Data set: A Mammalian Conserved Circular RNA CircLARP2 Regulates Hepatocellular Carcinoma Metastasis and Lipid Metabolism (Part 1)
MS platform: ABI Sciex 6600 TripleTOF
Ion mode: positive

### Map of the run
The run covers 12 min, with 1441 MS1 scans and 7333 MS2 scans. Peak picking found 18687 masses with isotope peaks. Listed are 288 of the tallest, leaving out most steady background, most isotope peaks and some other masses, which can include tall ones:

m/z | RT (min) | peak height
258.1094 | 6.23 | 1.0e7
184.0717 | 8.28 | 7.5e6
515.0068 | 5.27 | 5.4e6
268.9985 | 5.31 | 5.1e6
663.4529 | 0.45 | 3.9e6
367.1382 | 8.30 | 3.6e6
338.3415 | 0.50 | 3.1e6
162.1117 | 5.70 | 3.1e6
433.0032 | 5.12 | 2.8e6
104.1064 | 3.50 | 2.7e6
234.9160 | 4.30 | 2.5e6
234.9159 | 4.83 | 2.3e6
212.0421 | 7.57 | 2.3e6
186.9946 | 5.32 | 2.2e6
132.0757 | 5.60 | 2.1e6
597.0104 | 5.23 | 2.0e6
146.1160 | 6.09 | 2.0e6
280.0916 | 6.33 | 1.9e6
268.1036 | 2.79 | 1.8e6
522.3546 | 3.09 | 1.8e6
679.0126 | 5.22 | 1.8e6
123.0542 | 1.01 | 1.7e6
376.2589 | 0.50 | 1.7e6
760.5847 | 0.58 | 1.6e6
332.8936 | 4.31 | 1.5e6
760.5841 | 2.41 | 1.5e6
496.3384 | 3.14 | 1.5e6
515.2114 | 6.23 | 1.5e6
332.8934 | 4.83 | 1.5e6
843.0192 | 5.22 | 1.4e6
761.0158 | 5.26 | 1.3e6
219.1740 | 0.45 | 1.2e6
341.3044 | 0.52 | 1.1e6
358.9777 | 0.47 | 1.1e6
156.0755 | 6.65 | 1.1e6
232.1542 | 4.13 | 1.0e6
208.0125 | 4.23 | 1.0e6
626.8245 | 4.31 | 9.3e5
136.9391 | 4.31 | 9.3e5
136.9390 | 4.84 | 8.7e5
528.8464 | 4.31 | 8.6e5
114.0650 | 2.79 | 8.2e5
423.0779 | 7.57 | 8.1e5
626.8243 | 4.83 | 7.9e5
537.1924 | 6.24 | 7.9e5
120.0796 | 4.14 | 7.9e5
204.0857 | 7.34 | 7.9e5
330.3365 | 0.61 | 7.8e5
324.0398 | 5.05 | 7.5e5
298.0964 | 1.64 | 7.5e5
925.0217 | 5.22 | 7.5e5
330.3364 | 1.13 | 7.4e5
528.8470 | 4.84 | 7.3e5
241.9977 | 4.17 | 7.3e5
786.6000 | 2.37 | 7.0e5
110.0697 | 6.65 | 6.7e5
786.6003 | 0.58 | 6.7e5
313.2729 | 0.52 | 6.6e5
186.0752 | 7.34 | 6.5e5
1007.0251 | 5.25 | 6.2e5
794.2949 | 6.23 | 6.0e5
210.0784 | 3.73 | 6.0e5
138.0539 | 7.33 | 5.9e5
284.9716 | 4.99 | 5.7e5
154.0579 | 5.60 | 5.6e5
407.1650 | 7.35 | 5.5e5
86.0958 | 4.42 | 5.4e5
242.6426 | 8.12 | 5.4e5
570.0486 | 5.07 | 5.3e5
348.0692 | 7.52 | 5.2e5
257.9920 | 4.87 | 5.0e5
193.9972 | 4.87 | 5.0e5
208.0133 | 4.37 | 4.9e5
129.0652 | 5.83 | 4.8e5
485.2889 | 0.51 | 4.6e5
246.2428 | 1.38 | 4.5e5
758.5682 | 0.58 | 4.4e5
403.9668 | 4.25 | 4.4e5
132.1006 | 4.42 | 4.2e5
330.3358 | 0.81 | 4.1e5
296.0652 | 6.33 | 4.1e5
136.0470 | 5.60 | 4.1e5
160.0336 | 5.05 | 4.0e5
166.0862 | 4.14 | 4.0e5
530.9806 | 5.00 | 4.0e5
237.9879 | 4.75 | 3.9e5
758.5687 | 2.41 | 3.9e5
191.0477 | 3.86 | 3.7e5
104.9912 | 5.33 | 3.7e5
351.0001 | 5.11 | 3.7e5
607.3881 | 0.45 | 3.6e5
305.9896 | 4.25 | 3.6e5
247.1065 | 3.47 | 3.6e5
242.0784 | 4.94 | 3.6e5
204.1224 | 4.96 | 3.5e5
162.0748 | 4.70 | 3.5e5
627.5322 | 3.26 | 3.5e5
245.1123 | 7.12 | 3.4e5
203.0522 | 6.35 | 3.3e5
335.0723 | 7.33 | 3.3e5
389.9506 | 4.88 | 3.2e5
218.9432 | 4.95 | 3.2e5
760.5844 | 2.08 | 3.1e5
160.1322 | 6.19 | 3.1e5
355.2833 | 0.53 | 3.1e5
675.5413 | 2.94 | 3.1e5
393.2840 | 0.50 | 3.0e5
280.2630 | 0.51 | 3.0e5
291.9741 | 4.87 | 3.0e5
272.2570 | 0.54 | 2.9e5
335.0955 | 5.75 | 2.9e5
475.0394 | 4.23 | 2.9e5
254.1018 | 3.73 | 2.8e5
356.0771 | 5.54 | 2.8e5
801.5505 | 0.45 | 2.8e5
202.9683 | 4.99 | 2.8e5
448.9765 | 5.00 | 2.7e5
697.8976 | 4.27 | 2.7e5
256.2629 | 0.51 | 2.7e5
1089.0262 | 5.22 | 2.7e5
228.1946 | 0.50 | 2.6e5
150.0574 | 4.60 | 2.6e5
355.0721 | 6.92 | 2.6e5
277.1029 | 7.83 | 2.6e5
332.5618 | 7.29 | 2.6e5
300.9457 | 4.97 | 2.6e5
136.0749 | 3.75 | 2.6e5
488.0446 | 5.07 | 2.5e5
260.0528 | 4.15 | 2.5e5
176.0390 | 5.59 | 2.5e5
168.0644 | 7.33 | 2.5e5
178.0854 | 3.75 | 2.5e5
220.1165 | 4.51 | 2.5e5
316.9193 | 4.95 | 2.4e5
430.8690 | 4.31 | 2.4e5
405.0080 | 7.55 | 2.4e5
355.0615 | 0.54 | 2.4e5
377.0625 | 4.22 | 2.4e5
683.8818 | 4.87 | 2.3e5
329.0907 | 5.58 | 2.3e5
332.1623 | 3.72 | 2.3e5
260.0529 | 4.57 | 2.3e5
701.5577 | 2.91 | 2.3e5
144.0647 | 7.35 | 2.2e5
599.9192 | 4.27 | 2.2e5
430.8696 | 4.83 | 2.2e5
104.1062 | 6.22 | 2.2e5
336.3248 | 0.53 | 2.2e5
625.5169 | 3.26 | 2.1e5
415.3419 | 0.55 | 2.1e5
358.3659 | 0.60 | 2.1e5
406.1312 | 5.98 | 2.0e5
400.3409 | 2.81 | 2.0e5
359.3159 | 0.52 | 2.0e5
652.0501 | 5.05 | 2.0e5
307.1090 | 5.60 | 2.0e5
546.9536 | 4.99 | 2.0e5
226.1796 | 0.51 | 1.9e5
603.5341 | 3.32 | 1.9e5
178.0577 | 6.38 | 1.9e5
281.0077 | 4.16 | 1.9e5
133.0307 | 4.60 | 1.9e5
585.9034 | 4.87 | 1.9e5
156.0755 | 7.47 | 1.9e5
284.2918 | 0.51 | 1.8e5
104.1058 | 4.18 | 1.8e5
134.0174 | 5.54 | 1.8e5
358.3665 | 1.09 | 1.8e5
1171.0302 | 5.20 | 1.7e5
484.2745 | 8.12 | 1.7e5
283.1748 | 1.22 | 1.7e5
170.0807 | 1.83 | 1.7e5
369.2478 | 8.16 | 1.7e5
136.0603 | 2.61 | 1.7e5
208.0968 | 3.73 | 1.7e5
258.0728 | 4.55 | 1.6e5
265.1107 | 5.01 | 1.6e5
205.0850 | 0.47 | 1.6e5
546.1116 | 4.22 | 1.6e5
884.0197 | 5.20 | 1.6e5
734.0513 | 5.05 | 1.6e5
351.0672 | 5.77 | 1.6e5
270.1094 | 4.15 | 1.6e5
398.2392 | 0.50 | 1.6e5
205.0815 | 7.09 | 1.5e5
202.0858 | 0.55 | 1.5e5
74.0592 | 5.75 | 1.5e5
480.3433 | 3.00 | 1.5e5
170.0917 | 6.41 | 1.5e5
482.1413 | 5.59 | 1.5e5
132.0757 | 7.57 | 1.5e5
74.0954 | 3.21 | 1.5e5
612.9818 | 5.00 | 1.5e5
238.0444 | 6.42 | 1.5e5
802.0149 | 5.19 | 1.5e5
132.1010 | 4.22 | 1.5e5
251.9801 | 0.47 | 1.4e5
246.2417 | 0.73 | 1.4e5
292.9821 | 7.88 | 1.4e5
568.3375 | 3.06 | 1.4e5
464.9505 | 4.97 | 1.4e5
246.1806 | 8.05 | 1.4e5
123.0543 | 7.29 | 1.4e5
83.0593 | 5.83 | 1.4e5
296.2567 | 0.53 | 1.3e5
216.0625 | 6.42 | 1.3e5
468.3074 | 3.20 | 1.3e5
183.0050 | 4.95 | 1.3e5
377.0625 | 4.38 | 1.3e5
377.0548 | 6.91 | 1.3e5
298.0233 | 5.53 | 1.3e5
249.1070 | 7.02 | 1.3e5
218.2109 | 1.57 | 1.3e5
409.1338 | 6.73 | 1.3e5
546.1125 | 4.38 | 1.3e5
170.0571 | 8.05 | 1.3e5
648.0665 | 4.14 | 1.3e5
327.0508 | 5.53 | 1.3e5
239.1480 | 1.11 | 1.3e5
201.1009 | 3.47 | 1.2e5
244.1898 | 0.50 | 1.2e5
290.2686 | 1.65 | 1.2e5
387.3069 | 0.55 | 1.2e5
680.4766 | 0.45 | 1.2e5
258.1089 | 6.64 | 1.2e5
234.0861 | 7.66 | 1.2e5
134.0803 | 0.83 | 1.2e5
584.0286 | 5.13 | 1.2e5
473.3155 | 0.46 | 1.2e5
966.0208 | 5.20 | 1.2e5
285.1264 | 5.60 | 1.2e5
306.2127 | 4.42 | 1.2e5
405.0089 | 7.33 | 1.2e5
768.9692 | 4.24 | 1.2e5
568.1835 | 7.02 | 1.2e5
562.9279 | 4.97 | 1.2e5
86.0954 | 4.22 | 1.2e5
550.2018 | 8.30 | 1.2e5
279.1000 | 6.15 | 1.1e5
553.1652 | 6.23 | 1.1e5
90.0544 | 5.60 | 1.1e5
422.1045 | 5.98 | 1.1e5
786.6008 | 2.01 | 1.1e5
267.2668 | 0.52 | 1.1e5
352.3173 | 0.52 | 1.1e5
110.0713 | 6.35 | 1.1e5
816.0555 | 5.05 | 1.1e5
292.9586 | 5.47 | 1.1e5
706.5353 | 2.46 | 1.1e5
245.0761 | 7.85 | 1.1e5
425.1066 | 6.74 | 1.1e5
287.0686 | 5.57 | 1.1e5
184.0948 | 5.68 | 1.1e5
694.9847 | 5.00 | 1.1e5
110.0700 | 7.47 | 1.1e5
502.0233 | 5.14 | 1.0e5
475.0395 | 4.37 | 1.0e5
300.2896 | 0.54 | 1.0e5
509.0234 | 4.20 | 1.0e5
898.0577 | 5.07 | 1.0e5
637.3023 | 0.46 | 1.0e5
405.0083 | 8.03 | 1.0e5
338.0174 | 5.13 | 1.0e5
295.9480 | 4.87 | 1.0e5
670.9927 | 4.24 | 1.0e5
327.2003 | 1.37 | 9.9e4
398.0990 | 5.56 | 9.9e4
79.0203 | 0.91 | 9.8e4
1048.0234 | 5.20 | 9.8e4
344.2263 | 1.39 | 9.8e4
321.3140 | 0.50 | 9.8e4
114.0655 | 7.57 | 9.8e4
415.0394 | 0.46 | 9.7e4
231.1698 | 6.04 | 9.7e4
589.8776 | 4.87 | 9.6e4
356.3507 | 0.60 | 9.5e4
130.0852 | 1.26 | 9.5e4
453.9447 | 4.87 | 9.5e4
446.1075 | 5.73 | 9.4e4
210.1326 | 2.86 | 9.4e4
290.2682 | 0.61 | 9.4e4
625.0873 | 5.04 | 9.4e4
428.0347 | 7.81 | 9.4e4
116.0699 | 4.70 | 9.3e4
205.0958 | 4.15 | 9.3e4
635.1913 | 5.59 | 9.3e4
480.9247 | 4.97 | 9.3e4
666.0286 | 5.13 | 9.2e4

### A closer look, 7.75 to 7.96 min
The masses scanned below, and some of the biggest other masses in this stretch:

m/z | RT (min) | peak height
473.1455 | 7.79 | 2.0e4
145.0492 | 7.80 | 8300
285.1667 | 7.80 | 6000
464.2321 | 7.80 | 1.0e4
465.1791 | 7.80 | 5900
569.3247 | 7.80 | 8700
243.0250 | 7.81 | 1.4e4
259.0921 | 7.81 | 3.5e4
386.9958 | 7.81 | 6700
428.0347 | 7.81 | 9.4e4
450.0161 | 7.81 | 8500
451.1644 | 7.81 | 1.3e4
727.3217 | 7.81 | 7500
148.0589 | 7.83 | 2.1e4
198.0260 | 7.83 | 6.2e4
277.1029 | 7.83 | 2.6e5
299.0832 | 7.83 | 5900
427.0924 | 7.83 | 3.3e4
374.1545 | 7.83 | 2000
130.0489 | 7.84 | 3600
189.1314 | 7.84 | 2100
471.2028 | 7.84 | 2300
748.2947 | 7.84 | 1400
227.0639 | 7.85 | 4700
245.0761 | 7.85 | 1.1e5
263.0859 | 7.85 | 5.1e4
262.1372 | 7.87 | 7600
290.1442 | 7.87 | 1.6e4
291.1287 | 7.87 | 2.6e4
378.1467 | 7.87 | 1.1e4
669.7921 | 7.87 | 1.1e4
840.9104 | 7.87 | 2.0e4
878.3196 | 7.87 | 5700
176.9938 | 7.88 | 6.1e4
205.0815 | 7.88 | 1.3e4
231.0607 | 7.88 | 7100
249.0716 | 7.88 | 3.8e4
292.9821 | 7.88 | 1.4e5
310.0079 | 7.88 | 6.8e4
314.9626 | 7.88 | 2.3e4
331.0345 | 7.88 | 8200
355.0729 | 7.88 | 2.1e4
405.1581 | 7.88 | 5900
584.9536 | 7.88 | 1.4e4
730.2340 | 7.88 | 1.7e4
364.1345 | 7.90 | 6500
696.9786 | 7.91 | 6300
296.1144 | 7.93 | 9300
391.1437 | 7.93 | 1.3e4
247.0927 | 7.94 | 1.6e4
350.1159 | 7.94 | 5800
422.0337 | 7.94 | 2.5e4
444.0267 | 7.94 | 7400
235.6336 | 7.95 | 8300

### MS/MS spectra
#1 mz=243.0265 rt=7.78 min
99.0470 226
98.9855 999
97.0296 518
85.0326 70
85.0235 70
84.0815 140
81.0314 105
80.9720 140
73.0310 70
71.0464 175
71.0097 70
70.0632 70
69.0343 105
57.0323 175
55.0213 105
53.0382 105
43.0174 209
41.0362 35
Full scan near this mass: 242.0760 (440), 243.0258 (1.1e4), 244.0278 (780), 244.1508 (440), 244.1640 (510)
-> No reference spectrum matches. No confident formula. Low-mass fragments fit 97.0296 C5H5O2+, 69.0343 C4H5O+, 57.0323 C3H5O+, 43.0174 C2H3O+.

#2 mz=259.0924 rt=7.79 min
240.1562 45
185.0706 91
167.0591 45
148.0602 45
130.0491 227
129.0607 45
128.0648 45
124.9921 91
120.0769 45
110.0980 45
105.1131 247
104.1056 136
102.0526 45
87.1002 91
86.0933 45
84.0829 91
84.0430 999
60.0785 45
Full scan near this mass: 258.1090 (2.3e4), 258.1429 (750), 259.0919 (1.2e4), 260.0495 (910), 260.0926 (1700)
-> [M+H-H2O]+ of C10H16N2O7, probably .gamma.-Glutamyl-L-glutamic Acid, NC(CCC(=O)NC(CCC(=O)O)C(=O)O)C(=O)O. Confidence 0.73. Likely class: Carboxylic acids and derivatives. Another ion of the same compound would help confirm this.
Fragment ions:
- m/z 84.0430 C4H6NO+
- m/z 130.0491 C5H8NO3+ (*C(=O)CCC(N)C(=O)O)
- m/z 148.0602 C5H10NO4+ (*NC(CCC(=O)O)C(=O)O)

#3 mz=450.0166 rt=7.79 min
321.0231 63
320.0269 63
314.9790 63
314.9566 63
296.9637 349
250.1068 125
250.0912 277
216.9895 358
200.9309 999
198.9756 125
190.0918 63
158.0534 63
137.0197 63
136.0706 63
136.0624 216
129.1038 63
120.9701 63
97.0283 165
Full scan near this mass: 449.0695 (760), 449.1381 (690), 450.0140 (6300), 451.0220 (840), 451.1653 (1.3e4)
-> [M+Na]+ of C10H15N5O10P2. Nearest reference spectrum Adenosine 5'-diphosphate, Nc1ncnc2c1ncn2C1OC(COP(=O)(O)OP(=O)(O)O)C(O)C1O; the fit is partial, so an isomer is as likely. Compound class: Nucleosides, nucleotides, and analogues > Purine nucleotides.
Fragment ions:
- m/z 97.0283 C5H5O2+
- m/z 250.0912 C8H13N5NaO3+

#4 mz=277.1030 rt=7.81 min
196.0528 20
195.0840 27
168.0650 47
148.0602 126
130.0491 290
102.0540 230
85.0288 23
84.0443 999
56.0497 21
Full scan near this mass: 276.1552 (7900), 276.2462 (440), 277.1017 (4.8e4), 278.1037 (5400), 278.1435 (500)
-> Tentative: .gamma.-Glutamyl-L-glutamic Acid (C10H16N2O7, [M+H]+), NC(CCC(=O)NC(CCC(=O)O)C(=O)O)C(=O)O, or a close isomer. Belongs to Organic acids and derivatives > Carboxylic acids and derivatives.
Fragment ions:
- m/z 56.0497 C3H6N+
- m/z 84.0443 C4H6NO+
- m/z 85.0288 C4H5O2+
- m/z 102.0540 C4H8NO2+
- m/z 130.0491 C5H8NO3+
- m/z 148.0602 C5H10NO4+
- m/z 168.0650 C8H10NO3+

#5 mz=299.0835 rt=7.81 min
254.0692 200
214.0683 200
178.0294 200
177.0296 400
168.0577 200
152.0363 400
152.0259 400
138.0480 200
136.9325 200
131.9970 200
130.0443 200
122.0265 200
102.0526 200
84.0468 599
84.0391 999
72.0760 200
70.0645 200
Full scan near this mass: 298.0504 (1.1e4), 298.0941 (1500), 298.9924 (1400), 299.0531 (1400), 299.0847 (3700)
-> Appears at about the same time as scan 4, and together they fit one molecule, C10H16N2O7, as [M+H]+ there and [M+Na]+ here. The ion is then C10H16N2NaO7+.

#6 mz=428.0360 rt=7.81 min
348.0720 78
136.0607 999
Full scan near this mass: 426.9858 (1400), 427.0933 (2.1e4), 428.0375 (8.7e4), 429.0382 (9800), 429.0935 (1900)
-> Comes out with scan 3, and together they fit one molecule, C10H15N5O10P2, as [M+Na]+ there and [M+H]+ here. Likely Adenosine 5'-diphosphate, Nc1ncnc2c1ncn2C1OC(COP(=O)(O)OP(=O)(O)O)C(O)C1O or a close isomer (C10H15N5O10P2, [M+H]+). Confidence 0.87. Likely class: Purine nucleotides.
Ranked candidates for C10H15N5O10P2 [M+H]+:
- Adenosine 5'-diphosphate, Nc1ncnc2c1ncn2C1OC(COP(=O)(O)OP(=O)(O)O)C(O)C1O 45%
- Adenosine 3',5'-diphosphate, Nc1ncnc2c1ncn2C1OC(COP(=O)(O)O)C(OP(=O)(O)O)C1O 5%
- none of these 50%
Fragment ions:
- m/z 348.0720 C10H15N5O7P+

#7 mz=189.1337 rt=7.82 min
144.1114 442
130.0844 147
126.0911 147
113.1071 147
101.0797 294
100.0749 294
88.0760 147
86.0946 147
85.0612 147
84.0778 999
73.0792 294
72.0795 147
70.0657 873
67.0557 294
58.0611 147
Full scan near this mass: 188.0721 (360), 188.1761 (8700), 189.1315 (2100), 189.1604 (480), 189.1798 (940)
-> Ion formula C7H17N4O2+; adduct and structure open.

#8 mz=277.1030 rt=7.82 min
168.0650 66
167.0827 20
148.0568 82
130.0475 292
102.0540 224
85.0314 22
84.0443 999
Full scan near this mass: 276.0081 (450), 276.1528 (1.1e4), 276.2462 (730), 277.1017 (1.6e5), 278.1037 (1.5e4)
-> [M+H]+ of C10H16N2O7, probably .gamma.-Glutamyl-L-glutamic Acid, NC(CCC(=O)NC(CCC(=O)O)C(=O)O)C(=O)O. Confidence 0.83. Likely class: Carboxylic acids and derivatives.
Ranked candidates for C10H16N2O7 [M+H]+:
- .gamma.-Glutamyl-L-glutamic Acid, NC(CCC(=O)NC(CCC(=O)O)C(=O)O)C(=O)O 83%
- Glu-glu, NC(CCC(=O)O)C(=O)NC(CCC(=O)O)C(=O)O 5%
- none of these 12%
Fragment ions:
- m/z 84.0443 C4H6NO+
- m/z 102.0540 C4H8NO2+ (*CCC(N)C(=O)O)
- m/z 168.0650 C8H10NO3+

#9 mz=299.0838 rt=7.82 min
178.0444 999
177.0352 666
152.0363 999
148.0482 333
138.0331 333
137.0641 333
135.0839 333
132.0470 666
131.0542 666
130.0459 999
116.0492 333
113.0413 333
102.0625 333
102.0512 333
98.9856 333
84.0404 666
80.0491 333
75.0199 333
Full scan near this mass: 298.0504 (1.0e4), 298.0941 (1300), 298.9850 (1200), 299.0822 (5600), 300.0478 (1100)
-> Appears at about the same time as scan 8, and together they fit one molecule, C10H16N2O7, as [M+H]+ there and [M+Na]+ here. So this ion is probably C10H16N2NaO7+.

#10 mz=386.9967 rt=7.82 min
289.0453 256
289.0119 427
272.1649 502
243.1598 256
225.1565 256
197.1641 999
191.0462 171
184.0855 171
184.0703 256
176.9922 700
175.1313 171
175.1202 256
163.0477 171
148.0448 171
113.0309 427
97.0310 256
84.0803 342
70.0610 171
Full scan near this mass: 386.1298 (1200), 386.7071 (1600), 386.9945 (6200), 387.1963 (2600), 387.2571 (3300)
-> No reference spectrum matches. No confident formula. Low-mass fragments fit 84.0803 C5H10N+. The spectrum may be mixed.

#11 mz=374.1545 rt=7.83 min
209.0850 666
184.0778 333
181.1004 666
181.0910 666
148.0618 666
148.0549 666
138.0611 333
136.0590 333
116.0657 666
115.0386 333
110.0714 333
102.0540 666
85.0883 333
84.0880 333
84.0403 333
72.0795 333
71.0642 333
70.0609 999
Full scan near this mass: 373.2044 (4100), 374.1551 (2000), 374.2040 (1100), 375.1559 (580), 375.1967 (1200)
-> Ion formula C15H24N3O8+; adduct and structure open. This scan alone may not settle the call.

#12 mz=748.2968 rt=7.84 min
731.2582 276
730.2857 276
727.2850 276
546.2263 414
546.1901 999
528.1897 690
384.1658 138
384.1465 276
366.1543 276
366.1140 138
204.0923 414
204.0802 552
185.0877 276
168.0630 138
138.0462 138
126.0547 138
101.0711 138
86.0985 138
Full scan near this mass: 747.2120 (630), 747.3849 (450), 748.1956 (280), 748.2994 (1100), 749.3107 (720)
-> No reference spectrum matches. Ranked ion formulas (unconfirmed): C41H42N5O9+, score 0.15. Low-mass fragments fit 101.0711 C4H9N2O+. The spectrum may be mixed.

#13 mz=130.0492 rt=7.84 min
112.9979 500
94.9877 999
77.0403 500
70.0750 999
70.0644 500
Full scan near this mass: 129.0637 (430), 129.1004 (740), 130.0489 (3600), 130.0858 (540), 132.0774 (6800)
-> Elutes with scan 4, whose fragments include this mass, so it may be a piece formed before the scan. Without that clue: Tentative composition C5H8NO3+. This scan alone may not settle the call. Some main peaks are unassigned, so the spectrum may be mixed.

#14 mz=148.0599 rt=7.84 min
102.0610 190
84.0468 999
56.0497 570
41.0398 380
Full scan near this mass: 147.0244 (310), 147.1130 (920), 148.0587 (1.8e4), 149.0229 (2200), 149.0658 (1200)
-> Elutes with scan 4, whose fragments include this mass, so it may be a piece broken off in the ion source. Without that clue: Ion formula C5H10NO4+; adduct and structure open. Some main peaks are unassigned, so the spectrum may be mixed.

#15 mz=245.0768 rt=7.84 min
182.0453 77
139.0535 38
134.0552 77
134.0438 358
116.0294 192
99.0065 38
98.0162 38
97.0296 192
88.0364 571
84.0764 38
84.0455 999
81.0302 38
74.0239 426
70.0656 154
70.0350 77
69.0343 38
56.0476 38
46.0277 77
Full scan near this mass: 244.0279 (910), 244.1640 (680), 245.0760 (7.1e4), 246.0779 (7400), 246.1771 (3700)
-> C9H13N2O6+; most likely C9H12N2O6 as [M+H]+. No structure assigned. Confidence 0.84.
Ranked candidates for C9H12N2O6 [M+H]+:
- PyroGlu-Asp, O=C(O)CC(NC(=O)C1CCC(=O)N1)C(=O)O 39%
- none of these 61%
Fragment ions:
- m/z 46.0277 CH4NO+
- m/z 70.0656 C4H8N+
- m/z 74.0239 C2H4NO2+
- m/z 84.0455 C4H6NO+
- m/z 97.0296 C5H5O2+
- m/z 134.0438 C4H8NO4+
- m/z 182.0453 C8H8NO4+

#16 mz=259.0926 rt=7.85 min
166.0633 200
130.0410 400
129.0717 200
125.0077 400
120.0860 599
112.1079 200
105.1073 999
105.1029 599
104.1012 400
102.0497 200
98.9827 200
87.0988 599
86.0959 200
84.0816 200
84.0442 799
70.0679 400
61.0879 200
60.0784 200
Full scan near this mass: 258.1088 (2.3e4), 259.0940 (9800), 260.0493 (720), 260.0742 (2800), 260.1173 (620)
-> Ion formula C10H15N2O6+; adduct and structure open. Another ion of the same compound would help confirm this. Some main peaks are unassigned, so the spectrum may be mixed.

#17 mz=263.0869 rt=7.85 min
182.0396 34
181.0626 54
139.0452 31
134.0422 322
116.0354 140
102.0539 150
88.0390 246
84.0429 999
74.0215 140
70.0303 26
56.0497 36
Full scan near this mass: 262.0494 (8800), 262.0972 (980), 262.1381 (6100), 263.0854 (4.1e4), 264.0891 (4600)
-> [M+H]+ of C9H14N2O7; best candidate, uncertain: Glutamylaspartate, NC(CCC(=O)NC(CC(=O)O)C(=O)O)C(=O)O. Confidence 0.64. Likely class: Carboxylic acids and derivatives.
Ranked candidates for C9H14N2O7 [M+H]+:
- Glutamylaspartate, NC(CCC(=O)NC(CC(=O)O)C(=O)O)C(=O)O 64%
- none of these 36%
Fragment ions:
- m/z 84.0429 C4H6NO+
- m/z 88.0390 C3H6NO2+
- m/z 102.0539 C4H8NO2+
- m/z 116.0354 C4H6NO3+

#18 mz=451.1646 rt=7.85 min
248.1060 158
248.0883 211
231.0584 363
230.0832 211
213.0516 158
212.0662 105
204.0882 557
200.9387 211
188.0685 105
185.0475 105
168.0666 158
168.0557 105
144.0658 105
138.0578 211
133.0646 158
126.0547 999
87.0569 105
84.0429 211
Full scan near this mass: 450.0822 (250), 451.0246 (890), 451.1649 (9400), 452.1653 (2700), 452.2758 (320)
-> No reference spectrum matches. Ranked ion formulas (unconfirmed): C20H27N4O6S+, score 0.10. Mass differences fit C8H13NO5 to 248.0883. Low-mass fragments fit 144.0658 C6H10NO3+.

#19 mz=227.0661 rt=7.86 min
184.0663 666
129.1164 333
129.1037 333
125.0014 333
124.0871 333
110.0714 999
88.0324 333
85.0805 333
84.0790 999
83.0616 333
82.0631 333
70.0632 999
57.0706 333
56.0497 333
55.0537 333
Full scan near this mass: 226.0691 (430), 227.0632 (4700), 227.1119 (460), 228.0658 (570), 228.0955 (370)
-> Ion formula C9H11N2O5+; adduct and structure open. Another ion of the same compound would help confirm this.

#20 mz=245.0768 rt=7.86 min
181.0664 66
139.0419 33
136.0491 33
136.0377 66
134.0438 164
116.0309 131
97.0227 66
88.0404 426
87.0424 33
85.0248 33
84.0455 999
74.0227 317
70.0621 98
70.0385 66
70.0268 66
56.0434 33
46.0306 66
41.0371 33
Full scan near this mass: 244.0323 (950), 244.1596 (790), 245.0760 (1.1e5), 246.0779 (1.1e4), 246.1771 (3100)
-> Tentative composition C9H13N2O6+. Confidence 0.65.
Ranked candidates:
- PyroGlu-Asp, O=C(O)CC(NC(=O)C1CCC(=O)N1)C(=O)O as [M+H]+ 17%
- Glutamylaspartate, NC(CCC(=O)NC(CC(=O)O)C(=O)O)C(=O)O as [M+H-H2O]+ 4%
- none of these 79%
Fragment ions:
- m/z 74.0227 C2H4NO2+
- m/z 84.0455 C4H6NO+
- m/z 88.0404 C3H6NO2+
- m/z 134.0438 C4H8NO4+

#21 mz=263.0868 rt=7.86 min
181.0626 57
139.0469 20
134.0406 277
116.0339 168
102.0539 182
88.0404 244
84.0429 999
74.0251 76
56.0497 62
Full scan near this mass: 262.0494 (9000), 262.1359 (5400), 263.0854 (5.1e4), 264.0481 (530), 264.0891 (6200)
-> Ion formula C9H15N2O7+; adduct and structure open. Confidence 1.00. Likely class: Carboxylic acids and derivatives.
Fragment ions:
- m/z 56.0497 C3H6N+
- m/z 84.0429 C4H6NO+
- m/z 88.0404 C3H6NO2+
- m/z 102.0539 C4H8NO2+
- m/z 116.0339 C4H6NO3+

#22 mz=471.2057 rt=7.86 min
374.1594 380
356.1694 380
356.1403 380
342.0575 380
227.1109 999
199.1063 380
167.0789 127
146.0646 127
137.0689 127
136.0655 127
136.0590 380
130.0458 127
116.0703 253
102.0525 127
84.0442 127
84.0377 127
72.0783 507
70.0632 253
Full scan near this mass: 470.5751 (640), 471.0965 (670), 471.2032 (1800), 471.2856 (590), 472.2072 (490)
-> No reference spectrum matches. No confident formula. Low-mass fragments fit 116.0703 C5H10NO2+, 84.0442 C4H6NO+. The spectrum may be mixed.

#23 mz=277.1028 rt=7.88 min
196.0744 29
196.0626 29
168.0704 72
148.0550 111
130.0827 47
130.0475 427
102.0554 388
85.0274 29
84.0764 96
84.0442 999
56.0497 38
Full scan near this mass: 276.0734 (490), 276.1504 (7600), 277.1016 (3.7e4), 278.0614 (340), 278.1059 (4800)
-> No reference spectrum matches. No confident formula. Low-mass fragments fit 102.0554 C4H8NO2+, 84.0442 C4H6NO+.

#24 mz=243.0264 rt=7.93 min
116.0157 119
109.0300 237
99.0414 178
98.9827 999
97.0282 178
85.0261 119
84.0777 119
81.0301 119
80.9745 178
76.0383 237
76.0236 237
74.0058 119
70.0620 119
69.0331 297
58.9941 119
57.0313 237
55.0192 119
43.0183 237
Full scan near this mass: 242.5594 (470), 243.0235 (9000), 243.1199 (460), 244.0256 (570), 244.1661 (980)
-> Ion formula C6H12O8P+; adduct and structure open. This scan alone may not settle the call.

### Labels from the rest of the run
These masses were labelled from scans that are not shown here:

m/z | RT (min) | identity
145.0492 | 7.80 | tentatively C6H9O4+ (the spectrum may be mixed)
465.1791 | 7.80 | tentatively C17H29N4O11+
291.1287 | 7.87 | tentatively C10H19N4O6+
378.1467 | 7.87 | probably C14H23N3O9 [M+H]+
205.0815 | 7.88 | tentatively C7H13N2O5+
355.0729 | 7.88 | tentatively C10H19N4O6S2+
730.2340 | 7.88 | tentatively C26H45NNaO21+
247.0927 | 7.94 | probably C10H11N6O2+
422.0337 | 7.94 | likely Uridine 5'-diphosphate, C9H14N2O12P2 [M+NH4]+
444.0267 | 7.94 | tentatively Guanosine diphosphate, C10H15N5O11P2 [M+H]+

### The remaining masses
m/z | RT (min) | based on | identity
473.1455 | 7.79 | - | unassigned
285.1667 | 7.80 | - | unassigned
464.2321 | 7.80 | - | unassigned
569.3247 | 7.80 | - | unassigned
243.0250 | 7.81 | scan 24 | probably C6H12O8P+
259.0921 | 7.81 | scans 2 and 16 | likely .gamma.-Glutamyl-L-glutamic Acid, C10H16N2O7 [M+H-H2O]+
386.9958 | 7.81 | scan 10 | unassigned
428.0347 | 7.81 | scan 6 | likely Adenosine 5'-diphosphate or an isomer, C10H15N5O10P2 [M+H]+
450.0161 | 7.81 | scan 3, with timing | probably [M+Na]+ of the molecule that gives 428.0347 (likely Adenosine 5'-diphosphate or an isomer)
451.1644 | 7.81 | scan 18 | unassigned
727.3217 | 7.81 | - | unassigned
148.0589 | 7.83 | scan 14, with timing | C5H10NO4+, probably an in-source fragment of the molecule that gives 277.1029 (likely .gamma.-Glutamyl-L-glutamic Acid)
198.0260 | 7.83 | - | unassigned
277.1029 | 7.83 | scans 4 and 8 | likely .gamma.-Glutamyl-L-glutamic Acid, C10H16N2O7 [M+H]+
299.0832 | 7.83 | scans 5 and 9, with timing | probably [M+Na]+ of the molecule that gives 277.1029 (likely .gamma.-Glutamyl-L-glutamic Acid)
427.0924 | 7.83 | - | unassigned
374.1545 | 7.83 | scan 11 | probably C15H24N3O8+
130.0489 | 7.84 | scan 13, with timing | C5H8NO3+, probably an in-source fragment of the molecule that gives 277.1029 (likely .gamma.-Glutamyl-L-glutamic Acid)
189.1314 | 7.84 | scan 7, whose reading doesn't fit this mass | unassigned
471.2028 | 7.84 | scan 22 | unassigned
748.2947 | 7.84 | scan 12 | unassigned
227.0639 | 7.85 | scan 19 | probably C9H11N2O5+
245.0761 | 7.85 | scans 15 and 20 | probably C9H12N2O6 [M+H]+
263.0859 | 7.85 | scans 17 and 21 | tentatively Glutamylaspartate, C9H14N2O7 [M+H]+
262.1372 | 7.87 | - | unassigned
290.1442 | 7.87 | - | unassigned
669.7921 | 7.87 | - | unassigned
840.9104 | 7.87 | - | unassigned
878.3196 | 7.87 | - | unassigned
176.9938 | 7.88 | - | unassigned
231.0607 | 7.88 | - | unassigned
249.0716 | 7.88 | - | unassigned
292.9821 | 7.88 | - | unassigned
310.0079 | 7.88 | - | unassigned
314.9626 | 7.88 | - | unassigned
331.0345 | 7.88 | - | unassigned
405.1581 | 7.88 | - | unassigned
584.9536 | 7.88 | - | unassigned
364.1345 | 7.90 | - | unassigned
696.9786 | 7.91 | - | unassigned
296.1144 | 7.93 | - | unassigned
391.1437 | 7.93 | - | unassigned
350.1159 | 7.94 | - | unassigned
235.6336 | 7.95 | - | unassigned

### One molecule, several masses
- At 7.81 min, 2 masses probably come from one molecule, likely Adenosine 5'-diphosphate or an isomer (C10H15N5O10P2): 428.0347 [M+H]+ and 450.0161 [M+Na]+.
- At 7.83 min, 4 masses probably come from one molecule, likely .gamma.-Glutamyl-L-glutamic Acid (C10H16N2O7): 277.1029 [M+H]+, 299.0832 [M+Na]+, 130.0489 fragment and 148.0589 fragment.